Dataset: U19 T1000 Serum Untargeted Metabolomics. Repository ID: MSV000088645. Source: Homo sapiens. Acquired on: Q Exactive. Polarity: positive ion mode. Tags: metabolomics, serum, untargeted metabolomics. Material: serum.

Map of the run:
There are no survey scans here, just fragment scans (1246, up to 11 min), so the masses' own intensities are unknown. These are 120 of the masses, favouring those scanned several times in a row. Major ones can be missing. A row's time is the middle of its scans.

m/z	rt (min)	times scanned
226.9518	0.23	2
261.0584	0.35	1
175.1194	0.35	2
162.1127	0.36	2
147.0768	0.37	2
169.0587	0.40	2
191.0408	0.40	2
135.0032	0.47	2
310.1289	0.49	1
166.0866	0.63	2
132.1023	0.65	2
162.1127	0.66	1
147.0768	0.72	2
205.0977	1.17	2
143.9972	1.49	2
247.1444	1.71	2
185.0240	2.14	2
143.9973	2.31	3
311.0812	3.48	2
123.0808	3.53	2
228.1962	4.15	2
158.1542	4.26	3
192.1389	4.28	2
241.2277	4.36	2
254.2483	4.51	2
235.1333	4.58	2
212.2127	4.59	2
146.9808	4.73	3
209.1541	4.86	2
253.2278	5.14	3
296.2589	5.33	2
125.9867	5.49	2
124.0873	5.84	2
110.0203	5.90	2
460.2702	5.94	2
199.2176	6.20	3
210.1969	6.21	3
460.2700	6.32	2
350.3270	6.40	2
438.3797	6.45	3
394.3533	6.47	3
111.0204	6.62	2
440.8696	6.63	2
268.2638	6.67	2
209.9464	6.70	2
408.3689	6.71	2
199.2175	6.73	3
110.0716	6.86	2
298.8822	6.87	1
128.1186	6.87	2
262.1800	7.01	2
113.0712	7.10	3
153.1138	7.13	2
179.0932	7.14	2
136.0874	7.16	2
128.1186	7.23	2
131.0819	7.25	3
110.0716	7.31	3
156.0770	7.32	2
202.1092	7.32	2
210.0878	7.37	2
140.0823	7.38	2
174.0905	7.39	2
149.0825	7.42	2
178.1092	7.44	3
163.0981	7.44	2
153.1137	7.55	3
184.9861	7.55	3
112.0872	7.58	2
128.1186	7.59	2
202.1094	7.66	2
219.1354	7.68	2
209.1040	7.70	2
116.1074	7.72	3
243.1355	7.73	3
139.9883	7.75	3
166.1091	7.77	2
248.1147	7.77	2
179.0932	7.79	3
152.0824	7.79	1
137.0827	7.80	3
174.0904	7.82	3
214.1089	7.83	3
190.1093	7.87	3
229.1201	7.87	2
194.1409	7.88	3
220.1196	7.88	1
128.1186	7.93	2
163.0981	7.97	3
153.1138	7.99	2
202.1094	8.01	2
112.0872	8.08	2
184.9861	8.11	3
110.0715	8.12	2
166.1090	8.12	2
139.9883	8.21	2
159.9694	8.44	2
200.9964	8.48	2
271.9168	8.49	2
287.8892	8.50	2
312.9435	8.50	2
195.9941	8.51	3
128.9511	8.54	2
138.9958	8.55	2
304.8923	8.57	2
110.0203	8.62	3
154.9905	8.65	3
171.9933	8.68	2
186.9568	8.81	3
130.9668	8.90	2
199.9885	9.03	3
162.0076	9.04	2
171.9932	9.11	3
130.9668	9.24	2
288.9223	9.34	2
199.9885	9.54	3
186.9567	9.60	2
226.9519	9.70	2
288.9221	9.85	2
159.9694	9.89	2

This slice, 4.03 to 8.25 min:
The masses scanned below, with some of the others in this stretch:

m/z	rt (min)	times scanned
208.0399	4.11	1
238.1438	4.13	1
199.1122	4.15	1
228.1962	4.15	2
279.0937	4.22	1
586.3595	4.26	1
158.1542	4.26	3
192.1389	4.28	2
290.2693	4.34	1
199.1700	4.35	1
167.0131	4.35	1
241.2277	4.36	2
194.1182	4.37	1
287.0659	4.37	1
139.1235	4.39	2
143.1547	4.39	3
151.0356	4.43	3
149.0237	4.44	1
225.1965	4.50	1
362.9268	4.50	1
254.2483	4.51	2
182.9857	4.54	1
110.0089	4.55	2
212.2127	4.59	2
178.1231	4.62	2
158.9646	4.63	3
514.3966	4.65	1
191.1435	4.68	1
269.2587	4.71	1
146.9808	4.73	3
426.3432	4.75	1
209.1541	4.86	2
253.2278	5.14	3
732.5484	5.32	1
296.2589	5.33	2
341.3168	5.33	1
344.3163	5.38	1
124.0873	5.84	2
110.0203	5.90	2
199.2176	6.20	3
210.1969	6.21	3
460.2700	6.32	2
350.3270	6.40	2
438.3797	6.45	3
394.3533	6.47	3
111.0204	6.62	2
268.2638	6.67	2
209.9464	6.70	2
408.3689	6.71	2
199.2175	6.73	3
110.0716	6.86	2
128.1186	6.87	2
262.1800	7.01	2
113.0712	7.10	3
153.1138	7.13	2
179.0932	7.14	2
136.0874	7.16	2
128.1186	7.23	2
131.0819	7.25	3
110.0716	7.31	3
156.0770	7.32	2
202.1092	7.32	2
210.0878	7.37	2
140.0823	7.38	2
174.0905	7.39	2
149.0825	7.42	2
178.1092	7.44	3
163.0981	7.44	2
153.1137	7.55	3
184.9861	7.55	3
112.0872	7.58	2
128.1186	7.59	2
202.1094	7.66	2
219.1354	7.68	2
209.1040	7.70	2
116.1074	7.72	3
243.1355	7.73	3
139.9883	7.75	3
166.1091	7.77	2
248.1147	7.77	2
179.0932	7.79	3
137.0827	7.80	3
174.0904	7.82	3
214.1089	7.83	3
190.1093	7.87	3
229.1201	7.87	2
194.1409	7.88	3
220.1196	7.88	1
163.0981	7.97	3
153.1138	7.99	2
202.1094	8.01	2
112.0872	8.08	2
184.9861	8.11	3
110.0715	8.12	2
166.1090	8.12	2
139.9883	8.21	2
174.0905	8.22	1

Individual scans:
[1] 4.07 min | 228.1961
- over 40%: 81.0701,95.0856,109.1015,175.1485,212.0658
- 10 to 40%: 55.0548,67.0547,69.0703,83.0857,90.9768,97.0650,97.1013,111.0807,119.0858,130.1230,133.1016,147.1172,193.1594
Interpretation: Composition C13H26NO2+; not identified further. Estimated probability 1.00.
Peak assignments:
  193.1594 C13H21O+ (loss of H2O + NH3)
  175.1485 C13H19+ (loss of 2 H2O + NH3)
  147.1172 C11H15+
  133.1016 C10H13+
  130.1230 C7H16NO+ (loss of C6H10O)
  119.0858 C9H11+
  111.0807 C7H11O+
  109.1015 C8H13+
  97.1013 C7H13+
  97.0650 C6H9O+
  95.0856 C7H11+
  83.0857 C6H11+
  81.0701 C6H9+
  69.0703 C5H9+
  67.0547 C5H7+
  55.0548 C4H7+

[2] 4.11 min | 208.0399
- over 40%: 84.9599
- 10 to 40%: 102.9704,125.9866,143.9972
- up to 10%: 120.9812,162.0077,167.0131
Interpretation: Likely calcium adduct ion: CaC7H10N3O2+. Estimated probability 0.80.

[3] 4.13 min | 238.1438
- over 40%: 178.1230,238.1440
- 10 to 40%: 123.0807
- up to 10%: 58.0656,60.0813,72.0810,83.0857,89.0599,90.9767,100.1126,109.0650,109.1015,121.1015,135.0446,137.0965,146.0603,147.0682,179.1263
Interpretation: Tentative composition C13H20NO3+. Estimated probability 0.61.
Peak assignments:
  238.1440 C13H20NO3+ precursor
  178.1230 C11H16NO+ (loss of C2H4O2)
  137.0965 C9H13O+
  135.0446 C8H7O2+
  123.0807 C8H11O+
  121.1015 C9H13+
  109.1015 C8H13+
  109.0650 C7H9O+
  100.1126 C6H14N+
  83.0857 C6H11+
  72.0810 C4H10N+
  60.0813 C3H10N+
  58.0656 C3H8N+

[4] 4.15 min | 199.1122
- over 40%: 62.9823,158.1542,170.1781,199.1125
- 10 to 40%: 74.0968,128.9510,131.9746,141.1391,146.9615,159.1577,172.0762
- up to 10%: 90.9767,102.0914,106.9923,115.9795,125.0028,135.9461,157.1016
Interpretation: Tentative composition C14H15O+. This ion alone may not settle the call. Some main peaks are unassigned, so the spectrum may be mixed.

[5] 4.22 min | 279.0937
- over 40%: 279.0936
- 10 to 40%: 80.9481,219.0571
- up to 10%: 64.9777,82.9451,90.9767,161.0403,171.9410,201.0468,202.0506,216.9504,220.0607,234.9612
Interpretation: Tentative composition C18H16OP+. A better scan would help confirm this.

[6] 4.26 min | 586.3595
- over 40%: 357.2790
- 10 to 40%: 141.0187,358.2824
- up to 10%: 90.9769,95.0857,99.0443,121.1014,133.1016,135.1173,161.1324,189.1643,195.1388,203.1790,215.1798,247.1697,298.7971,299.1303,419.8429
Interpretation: [M+NH4]+ of C30H48O10; a weak lead is chenodeoxycholoyl-24-O-(beta-glucuronate), CC(CCC(=O)OC1OC(C(=O)O)C(O)C(O)C1O)C1CCC2C3C(O)CC4CC(O)CCC4(C)C3CCC12C or something close to it. Estimated probability 0.51.
Ranked candidates for C30H48O10 [M+NH4]+:
  chenodeoxycholoyl-24-O-(beta-glucuronate), CC(CCC(=O)OC1OC(C(=O)O)C(O)C(O)C1O)C1CCC2C3C(O)CC4CC(O)CCC4(C)C3CCC12C: 0.23
  hyodeoxycholate 6-O-(beta-glucuronate), CC(CCC(=O)O)C1CCC2C3CC(OC4OC(C(=O)O)C(O)C(O)C4O)C4CC(O)CCC4(C)C3CCC12C: 0.09
  CC(CCC(=O)O)C1CCC2C3C(O)CC4CC(OC5OC(C(=O)O)C(O)C(O)C5O)CCC4(C)C3CCC12C: 0.07
  deoxycholic acid 3-glucuronide, CC(CCC(=O)O)C1CCC2C3CCC4CC(OC5OC(C(=O)O)C(O)C(O)C5O)CCC4(C)C3CC(O)C12C: 0.05
  deoxycholoyl-24-O-(beta-glucuronate), CC(CCC(=O)OC1OC(C(=O)O)C(O)C(O)C1O)C1CCC2C3CCC4CC(O)CCC4(C)C3CC(O)C12C: 0.04
  not listed: 0.52
Peak assignments:
  357.2790 C24H37O2+
  247.1697 C16H23O2+
  215.1798 C16H23+
  203.1790 C15H23+
  195.1388 C12H19O2+
  189.1643 C14H21+
  161.1324 C12H17+
  141.0187 C6H5O4+
  135.1173 C10H15+
  133.1016 C10H13+
  121.1014 C9H13+
  99.0443 C5H7O2+
  95.0857 C7H11+

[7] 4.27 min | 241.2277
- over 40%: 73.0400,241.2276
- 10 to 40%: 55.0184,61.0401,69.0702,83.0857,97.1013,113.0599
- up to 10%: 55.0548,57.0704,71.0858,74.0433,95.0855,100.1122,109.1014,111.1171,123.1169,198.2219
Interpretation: Ion C14H29N2O+, likely [M+H]+ of C14H28N2O; structure open. Estimated probability 0.71.
Peak assignments:
  241.2276 C14H29N2O+ precursor
  198.2219 C13H28N+ (loss of HNCO)
  111.1171 C8H15+
  109.1014 C8H13+
  100.1122 C6H14N+
  97.1013 C7H13+
  95.0855 C7H11+
  83.0857 C6H11+
  73.0400 C2H5N2O+
  69.0702 C5H9+
  57.0704 C4H9+
  55.0548 C4H7+
  55.0184 C3H3O+

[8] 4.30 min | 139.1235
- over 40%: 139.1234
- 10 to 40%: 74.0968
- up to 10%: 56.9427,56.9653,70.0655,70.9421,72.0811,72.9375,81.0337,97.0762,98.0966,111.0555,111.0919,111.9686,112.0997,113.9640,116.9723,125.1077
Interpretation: Tentative composition C8H15N2+. A better scan would help confirm this. Estimated probability 0.72.
Peak assignments:
  139.1234 C8H15N2+ precursor
  125.1077 C7H13N2+ (loss of CH2)
  111.0919 C6H11N2+ (loss of C2H4)
  98.0966 C6H12N+ (loss of C2H3N)
  97.0762 C5H9N2+ (loss of C3H6)
  74.0968 C4H12N+ (loss of C4H3N)
  72.0811 C4H10N+ (loss of C4H5N)
  70.0655 C4H8N+ (loss of C4H7N)

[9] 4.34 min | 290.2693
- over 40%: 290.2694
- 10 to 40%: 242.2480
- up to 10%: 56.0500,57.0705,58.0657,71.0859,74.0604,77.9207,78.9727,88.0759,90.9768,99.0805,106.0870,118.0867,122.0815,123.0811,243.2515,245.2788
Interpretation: Ion C16H36NO3+, likely [M+H]+ of C16H35NO3; structure open. Estimated probability 0.89. Likely class: Organonitrogen compounds.
Ranked candidates for C16H35NO3 [M+H]+:
  N,N-bis(2-hydroxyethyl)dodecan-1-amine oxide, CCCCCCCCCCCC[N+]([O-])(CCO)CCO: 0.49
  not listed: 0.51
Peak assignments:
  290.2694 C16H36NO3+ precursor
  242.2480 C15H32NO+ (loss of CH4O2)
  123.0811 C8H11O+
  122.0815 C4H12NO3+
  118.0867 C5H12NO2+
  106.0870 C4H12NO2+
  99.0805 C6H11O+
  88.0759 C4H10NO+
  74.0604 C3H8NO+
  71.0859 C5H11+
  58.0657 C3H8N+
  57.0705 C4H9+
  56.0500 C3H6N+

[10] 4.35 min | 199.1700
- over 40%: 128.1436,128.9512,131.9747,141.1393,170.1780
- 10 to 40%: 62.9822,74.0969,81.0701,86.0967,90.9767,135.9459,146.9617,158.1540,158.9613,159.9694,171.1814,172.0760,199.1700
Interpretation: By mass alone: 141.1393 C8H17N2+, 128.1436 C8H18N+, 81.0701 C6H9+.

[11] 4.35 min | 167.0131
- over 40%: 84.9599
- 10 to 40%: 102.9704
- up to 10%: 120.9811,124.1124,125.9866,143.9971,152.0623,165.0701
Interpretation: Likely inorganic or metal-containing ion. Estimated probability 0.80.

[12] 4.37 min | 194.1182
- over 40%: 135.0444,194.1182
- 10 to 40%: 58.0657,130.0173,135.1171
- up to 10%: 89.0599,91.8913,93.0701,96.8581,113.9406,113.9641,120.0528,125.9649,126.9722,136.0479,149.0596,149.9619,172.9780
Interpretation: Tentative composition C11H16NO2+. Estimated probability 0.62.
Ranked candidates:
  (3-carboxyphenyl)methyl-trimethylazanium, C[N+](C)(C)Cc1cccc(C(=O)O)c1 as [M]+: 0.34
  (4-carboxyphenyl)methyl-trimethylazanium, C[N+](C)(C)Cc1ccc(C(=O)O)cc1 as [M]+: 0.12
  1,3-Benzodioxolylbutanamine, CCC(N)Cc1ccc2c(c1)OCO2 as [M+H]+: 0.05
  not listed: 0.49
Peak assignments:
  194.1182 C11H16NO2+ precursor
  149.0596 C9H9O2+ (loss of C2H7N)
  135.1171 C10H15+ (loss of CHNO2)
  135.0444 C8H7O2+ (loss of C3H9N)
  93.0701 C7H9+
  58.0657 C3H8N+

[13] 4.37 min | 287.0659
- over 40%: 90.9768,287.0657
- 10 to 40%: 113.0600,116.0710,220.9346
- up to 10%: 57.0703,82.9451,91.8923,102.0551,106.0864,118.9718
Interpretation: Likely inorganic or metal-containing ion. A better scan would help confirm this. Estimated probability 0.78.

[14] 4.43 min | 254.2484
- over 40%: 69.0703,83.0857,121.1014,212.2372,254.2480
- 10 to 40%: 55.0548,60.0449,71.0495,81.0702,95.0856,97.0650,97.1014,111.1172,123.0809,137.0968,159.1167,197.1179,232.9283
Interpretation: Ion C16H32NO+, likely [M+H]+ of C16H31NO; structure open. Estimated probability 0.86.
Ranked candidates for C16H31NO [M+H]+:
  N-[(E)-tetradec-2-enyl]acetamide, CCCCCCCCCCCC=CCNC(C)=O: 0.22
  not listed: 0.78
Peak assignments:
  254.2480 C16H32NO+ precursor
  212.2372 C14H30N+ (loss of C2H2O)
  137.0968 C9H13O+
  123.0809 C8H11O+
  121.1014 C9H13+
  111.1172 C8H15+
  97.1014 C7H13+
  97.0650 C6H9O+
  95.0856 C7H11+
  83.0857 C6H11+
  81.0702 C6H9+
  71.0495 C4H7O+
  69.0703 C5H9+
  60.0449 C2H6NO+
  55.0548 C4H7+

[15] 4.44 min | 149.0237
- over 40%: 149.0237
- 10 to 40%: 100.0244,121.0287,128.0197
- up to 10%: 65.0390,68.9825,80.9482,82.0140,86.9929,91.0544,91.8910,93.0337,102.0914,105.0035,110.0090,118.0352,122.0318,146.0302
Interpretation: Composition C8H5O3+; not identified further.

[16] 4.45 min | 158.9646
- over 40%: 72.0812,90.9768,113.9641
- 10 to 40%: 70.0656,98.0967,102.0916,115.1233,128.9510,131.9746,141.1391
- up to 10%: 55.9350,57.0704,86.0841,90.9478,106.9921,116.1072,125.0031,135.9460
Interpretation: Likely salt cluster ion. A better scan would help confirm this. Estimated probability 0.78.

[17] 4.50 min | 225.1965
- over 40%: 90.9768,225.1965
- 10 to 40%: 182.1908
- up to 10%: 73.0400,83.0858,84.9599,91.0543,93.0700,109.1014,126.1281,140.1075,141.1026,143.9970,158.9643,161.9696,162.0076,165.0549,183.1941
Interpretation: Composition C13H25N2O+; not identified further. A better scan would help confirm this. Some main peaks are unassigned, so the spectrum may be mixed.

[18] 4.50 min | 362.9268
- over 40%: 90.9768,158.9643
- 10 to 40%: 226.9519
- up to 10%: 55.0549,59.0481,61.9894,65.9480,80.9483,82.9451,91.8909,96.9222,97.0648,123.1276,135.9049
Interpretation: Likely salt cluster ion. Estimated probability 0.80.

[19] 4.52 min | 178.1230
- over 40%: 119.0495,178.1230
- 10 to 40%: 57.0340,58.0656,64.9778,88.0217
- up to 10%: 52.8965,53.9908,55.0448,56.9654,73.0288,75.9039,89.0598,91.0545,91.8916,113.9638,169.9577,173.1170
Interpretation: Ion C11H16NO+, likely [M+H]+ of C11H15NO; structure open. A better scan would help confirm this. Estimated probability 0.92.
Peak assignments:
  178.1230 C11H16NO+ precursor
  119.0495 C8H7O+ (loss of C3H9N)
  91.0545 C7H7+ (loss of C4H9NO)
  58.0656 C3H8N+
  57.0340 C3H5O+

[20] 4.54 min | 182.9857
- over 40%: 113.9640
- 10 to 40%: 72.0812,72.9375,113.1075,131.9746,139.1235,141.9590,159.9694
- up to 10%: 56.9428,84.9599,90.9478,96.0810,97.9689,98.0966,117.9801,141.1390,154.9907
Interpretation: Likely inorganic or metal-containing ion. Estimated probability 0.80.

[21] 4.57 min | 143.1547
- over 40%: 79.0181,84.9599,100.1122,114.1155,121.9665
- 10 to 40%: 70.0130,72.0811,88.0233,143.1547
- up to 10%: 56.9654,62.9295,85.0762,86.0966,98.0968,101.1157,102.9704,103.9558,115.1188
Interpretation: Ion C8H19N2+, likely [M+H]+ of C8H18N2; structure open. Estimated probability 0.81.
Peak assignments:
  143.1547 C8H19N2+ precursor
  100.1122 C6H14N+ (loss of C2H5N)
  86.0966 C5H12N+ (loss of C3H7N)
  85.0762 C4H9N2+ (loss of C4H10)
  72.0811 C4H10N+ (loss of C4H9N)

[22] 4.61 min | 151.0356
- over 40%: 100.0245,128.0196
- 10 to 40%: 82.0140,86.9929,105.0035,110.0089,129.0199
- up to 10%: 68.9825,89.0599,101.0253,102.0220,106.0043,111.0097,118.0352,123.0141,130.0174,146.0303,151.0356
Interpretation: Likely magnesium adduct ion: MgC5H7N2O2+. Estimated probability 0.79.

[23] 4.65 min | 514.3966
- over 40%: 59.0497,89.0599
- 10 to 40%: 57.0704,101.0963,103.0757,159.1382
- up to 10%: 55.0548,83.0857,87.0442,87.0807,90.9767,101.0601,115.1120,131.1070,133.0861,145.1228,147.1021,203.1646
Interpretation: Tentative composition C25H56NO9+. Estimated probability 0.58.
Peak assignments:
  203.1646 C11H23O3+
  159.1382 C9H19O2+
  147.1021 C7H15O3+
  145.1228 C8H17O2+
  133.0861 C6H13O3+
  131.1070 C7H15O2+
  115.1120 C7H15O+
  103.0757 C5H11O2+
  101.0963 C6H13O+
  101.0601 C5H9O2+
  89.0599 C4H9O2+
  87.0807 C5H11O+
  87.0442 C4H7O2+
  83.0857 C6H11+
  59.0497 C3H7O+
  57.0704 C4H9+
  55.0548 C4H7+

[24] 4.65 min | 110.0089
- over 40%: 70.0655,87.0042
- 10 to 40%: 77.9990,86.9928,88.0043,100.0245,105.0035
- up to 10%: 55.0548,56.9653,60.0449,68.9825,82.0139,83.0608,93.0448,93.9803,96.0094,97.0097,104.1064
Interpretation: Likely magnesium adduct ion: MgC3H4NO2+. Estimated probability 0.78.

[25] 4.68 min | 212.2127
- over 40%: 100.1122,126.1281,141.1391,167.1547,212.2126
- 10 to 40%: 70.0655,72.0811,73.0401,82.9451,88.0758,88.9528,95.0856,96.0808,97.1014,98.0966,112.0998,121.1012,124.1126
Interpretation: Ion C12H26N3+, likely [M+H]+ of C12H25N3; structure open. Estimated probability 0.87.
Peak assignments:
  212.2126 C12H26N3+ precursor
  167.1547 C10H19N2+ (loss of C2H7N)
  141.1391 C8H17N2+ (loss of C4H9N)
  126.1281 C8H16N+ (loss of C4H10N2)
  124.1126 C8H14N+ (loss of C4H12N2)
  100.1122 C6H14N+
  98.0966 C6H12N+
  97.1014 C7H13+
  96.0808 C6H10N+
  95.0856 C7H11+
  72.0811 C4H10N+
  70.0655 C4H8N+

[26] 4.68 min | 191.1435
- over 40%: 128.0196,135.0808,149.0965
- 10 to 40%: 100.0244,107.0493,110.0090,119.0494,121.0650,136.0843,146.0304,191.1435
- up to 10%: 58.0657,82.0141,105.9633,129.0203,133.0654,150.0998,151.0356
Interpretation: Tentative composition C13H19O+. The call may need more than this one scan. Estimated probability 0.84.
Peak assignments:
  191.1435 C13H19O+ precursor
  149.0965 C10H13O+ (loss of C3H6)
  135.0808 C9H11O+ (loss of C4H8)
  133.0654 C9H9O+ (loss of C4H10)
  121.0650 C8H9O+ (loss of C5H10)
  119.0494 C8H7O+ (loss of C5H12)
  107.0493 C7H7O+ (loss of C6H12)

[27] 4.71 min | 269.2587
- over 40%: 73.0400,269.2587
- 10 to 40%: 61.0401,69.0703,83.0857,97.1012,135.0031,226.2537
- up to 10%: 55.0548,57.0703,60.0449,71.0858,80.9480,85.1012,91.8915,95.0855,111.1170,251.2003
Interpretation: Ion C16H33N2O+, likely [M+H]+ of C16H32N2O; structure open. Estimated probability 0.79.
Peak assignments:
  269.2587 C16H33N2O+ precursor
  226.2537 C15H32N+ (loss of HNCO)
  111.1170 C8H15+
  97.1012 C7H13+
  95.0855 C7H11+
  85.1012 C6H13+
  83.0857 C6H11+
  73.0400 C2H5N2O+
  71.0858 C5H11+
  69.0703 C5H9+
  60.0449 C2H6NO+
  57.0703 C4H9+
  55.0548 C4H7+

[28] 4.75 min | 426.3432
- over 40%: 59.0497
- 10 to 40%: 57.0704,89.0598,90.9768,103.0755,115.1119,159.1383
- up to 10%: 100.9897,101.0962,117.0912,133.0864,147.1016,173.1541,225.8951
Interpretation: Ion C21H48NO7+, likely [M+NH4]+ of C21H44O7; structure open. Estimated probability 0.94.
Peak assignments:
  173.1541 C10H21O2+
  159.1383 C9H19O2+
  147.1016 C7H15O3+
  133.0864 C6H13O3+
  115.1119 C7H15O+
  103.0755 C5H11O2+
  89.0598 C4H9O2+
  59.0497 C3H7O+
  57.0704 C4H9+

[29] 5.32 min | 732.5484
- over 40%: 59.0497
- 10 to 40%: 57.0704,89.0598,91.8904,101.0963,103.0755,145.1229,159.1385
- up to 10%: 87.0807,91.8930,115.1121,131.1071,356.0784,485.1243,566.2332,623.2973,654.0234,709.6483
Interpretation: Ion C36H78NO13+, likely [M+NH4]+ of C36H74O13; structure open. Estimated probability 0.89. Likely class: Organooxygen compounds.
Peak assignments:
  159.1385 C9H19O2+
  145.1229 C8H17O2+
  131.1071 C7H15O2+
  115.1121 C7H15O+
  103.0755 C5H11O2+
  101.0963 C6H13O+
  89.0598 C4H9O2+
  87.0807 C5H11O+
  59.0497 C3H7O+
  57.0704 C4H9+

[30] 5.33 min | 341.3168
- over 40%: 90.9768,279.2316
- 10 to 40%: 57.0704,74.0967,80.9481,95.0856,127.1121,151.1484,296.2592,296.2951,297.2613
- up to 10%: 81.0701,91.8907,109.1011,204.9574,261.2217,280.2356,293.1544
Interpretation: Tentative composition C20H41N2O2+. This ion alone may not settle the call. Some main peaks are unassigned, so the spectrum may be mixed.

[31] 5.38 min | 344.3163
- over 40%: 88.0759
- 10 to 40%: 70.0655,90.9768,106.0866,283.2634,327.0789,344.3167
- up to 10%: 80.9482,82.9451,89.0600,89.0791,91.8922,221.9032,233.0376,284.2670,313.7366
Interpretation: [M+H]+ of C20H41NO3; a weak lead is N,N-bis(2-hydroxyethyl)hexadecanamide, CCCCCCCCCCCCCCCC(=O)N(CCO)CCO or something close to it. Estimated probability 0.64. Likely class: Fatty Acyls.
Peak assignments:
  344.3167 C20H42NO3+ precursor
  283.2634 C18H35O2+ (loss of C2H7NO)
  106.0866 C4H12NO2+
  88.0759 C4H10NO+
  70.0655 C4H8N+

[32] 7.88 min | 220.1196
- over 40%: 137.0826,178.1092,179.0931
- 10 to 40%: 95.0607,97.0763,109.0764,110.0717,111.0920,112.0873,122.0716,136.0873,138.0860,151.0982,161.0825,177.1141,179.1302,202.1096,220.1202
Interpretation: Tentative composition C10H14N5O+. Estimated probability 0.69.
Peak assignments:
  220.1202 C10H14N5O+ precursor
  202.1096 C10H12N5+ (loss of H2O)
  179.0931 C8H11N4O+ (loss of C2H3N)
  178.1092 C8H12N5+ (loss of C2H2O)
  161.0825 C8H9N4+ (loss of C2H5NO)
  151.0982 C7H11N4+ (loss of C3H3NO)
  137.0826 C6H9N4+ (loss of C4H5NO)
  136.0873 C7H10N3+ (loss of C3H4N2O)
  122.0716 C6H8N3+ (loss of C4H6N2O)
  112.0873 C5H10N3+
  111.0920 C6H11N2+
  110.0717 C5H8N3+
  109.0764 C6H9N2+
  97.0763 C5H9N2+
  95.0607 C5H7N2+

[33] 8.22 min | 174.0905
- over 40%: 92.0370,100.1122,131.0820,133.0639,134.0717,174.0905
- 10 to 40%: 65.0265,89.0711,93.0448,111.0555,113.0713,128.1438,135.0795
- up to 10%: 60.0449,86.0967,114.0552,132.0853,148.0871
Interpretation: By mass alone: 134.0717 C7H8N3+, 100.1122 C6H14N+, 86.0967 C5H12N+, 60.0449 C2H6NO+.

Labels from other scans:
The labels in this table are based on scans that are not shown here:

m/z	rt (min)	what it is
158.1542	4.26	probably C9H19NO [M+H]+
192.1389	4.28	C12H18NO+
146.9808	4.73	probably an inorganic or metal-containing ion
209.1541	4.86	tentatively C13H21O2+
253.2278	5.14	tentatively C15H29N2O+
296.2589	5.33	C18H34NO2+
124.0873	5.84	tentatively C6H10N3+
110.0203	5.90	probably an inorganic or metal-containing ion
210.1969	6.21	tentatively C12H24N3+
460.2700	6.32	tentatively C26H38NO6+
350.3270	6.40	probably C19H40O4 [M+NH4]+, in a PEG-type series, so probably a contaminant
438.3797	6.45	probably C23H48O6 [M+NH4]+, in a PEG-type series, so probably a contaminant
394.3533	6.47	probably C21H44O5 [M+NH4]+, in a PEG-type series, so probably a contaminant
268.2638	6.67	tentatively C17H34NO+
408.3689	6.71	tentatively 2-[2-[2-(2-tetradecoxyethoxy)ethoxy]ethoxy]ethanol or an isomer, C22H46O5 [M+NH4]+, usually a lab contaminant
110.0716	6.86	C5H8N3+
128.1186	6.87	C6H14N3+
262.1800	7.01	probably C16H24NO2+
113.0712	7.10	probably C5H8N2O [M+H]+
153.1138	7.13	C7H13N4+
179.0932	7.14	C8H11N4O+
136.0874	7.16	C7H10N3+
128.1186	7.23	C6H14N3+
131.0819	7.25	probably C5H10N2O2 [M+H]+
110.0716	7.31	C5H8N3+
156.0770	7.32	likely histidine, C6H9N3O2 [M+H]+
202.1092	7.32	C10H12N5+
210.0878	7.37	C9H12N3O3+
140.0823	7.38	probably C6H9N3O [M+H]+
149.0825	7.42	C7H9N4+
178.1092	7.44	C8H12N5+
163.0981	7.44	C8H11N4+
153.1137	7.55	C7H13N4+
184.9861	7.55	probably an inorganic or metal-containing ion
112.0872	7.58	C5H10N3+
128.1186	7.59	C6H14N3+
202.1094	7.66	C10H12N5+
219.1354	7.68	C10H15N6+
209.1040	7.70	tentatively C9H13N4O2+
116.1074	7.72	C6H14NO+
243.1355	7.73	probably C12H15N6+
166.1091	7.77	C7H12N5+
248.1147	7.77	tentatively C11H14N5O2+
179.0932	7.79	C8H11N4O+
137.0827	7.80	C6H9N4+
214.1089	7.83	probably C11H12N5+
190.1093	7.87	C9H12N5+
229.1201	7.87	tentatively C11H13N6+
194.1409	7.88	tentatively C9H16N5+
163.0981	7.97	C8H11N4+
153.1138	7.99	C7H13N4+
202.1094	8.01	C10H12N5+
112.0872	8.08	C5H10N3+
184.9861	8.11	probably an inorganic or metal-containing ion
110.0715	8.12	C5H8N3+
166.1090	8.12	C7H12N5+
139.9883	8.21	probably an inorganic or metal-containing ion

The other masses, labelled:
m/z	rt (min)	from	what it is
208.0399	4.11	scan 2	probably a calcium adduct ion
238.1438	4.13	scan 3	tentatively C13H20NO3+
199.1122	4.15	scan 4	tentatively C14H15O+ (the spectrum may be mixed)
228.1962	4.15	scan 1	C13H26NO2+
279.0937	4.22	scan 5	tentatively C18H16OP+
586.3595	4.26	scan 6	tentatively chenodeoxycholoyl-24-O-(beta-glucuronate) or an isomer, C30H48O10 [M+NH4]+
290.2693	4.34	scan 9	probably C16H35NO3 [M+H]+
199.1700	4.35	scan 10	unassigned
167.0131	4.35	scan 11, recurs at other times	probably an inorganic or metal-containing ion (perhaps background, or a peak's tail)
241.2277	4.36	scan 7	probably C14H28N2O [M+H]+
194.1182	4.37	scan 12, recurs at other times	tentatively C11H16NO2+ (perhaps background, or a peak's tail)
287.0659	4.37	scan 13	probably an inorganic or metal-containing ion
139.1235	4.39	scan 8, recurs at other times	tentatively C8H15N2+ (perhaps background, or a peak's tail)
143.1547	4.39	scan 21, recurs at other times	probably C8H18N2 [M+H]+ (perhaps background, or a peak's tail)
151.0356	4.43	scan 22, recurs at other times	probably a magnesium adduct ion (perhaps background, or a peak's tail)
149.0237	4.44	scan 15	probably C8H5O3+
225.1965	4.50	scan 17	probably C13H25N2O+ (the spectrum may be mixed)
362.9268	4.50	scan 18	probably a salt cluster ion
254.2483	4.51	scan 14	probably C16H31NO [M+H]+
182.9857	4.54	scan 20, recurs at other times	probably an inorganic or metal-containing ion (perhaps background, or a peak's tail)
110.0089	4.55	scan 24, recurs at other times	probably a magnesium adduct ion (perhaps background, or a peak's tail)
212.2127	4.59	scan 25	probably C12H25N3 [M+H]+
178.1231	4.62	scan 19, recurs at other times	probably C11H15NO [M+H]+ (perhaps background, or a peak's tail)
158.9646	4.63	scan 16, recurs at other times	probably a salt cluster ion (perhaps background, or a peak's tail)
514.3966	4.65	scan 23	tentatively C25H56NO9+
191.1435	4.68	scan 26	tentatively C13H19O+
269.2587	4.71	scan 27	probably C16H32N2O [M+H]+
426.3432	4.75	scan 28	probably C21H44O7 [M+NH4]+
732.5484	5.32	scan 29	probably C36H74O13 [M+NH4]+
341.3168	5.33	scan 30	tentatively C20H41N2O2+ (the spectrum may be mixed)
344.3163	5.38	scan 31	tentatively N,N-bis(2-hydroxyethyl)hexadecanamide or an isomer, C20H41NO3 [M+H]+, usually a lab contaminant
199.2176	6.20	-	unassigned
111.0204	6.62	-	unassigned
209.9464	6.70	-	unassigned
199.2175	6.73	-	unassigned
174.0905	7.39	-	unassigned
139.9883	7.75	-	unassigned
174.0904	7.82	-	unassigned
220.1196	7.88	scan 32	tentatively C10H14N5O+
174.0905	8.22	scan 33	unassigned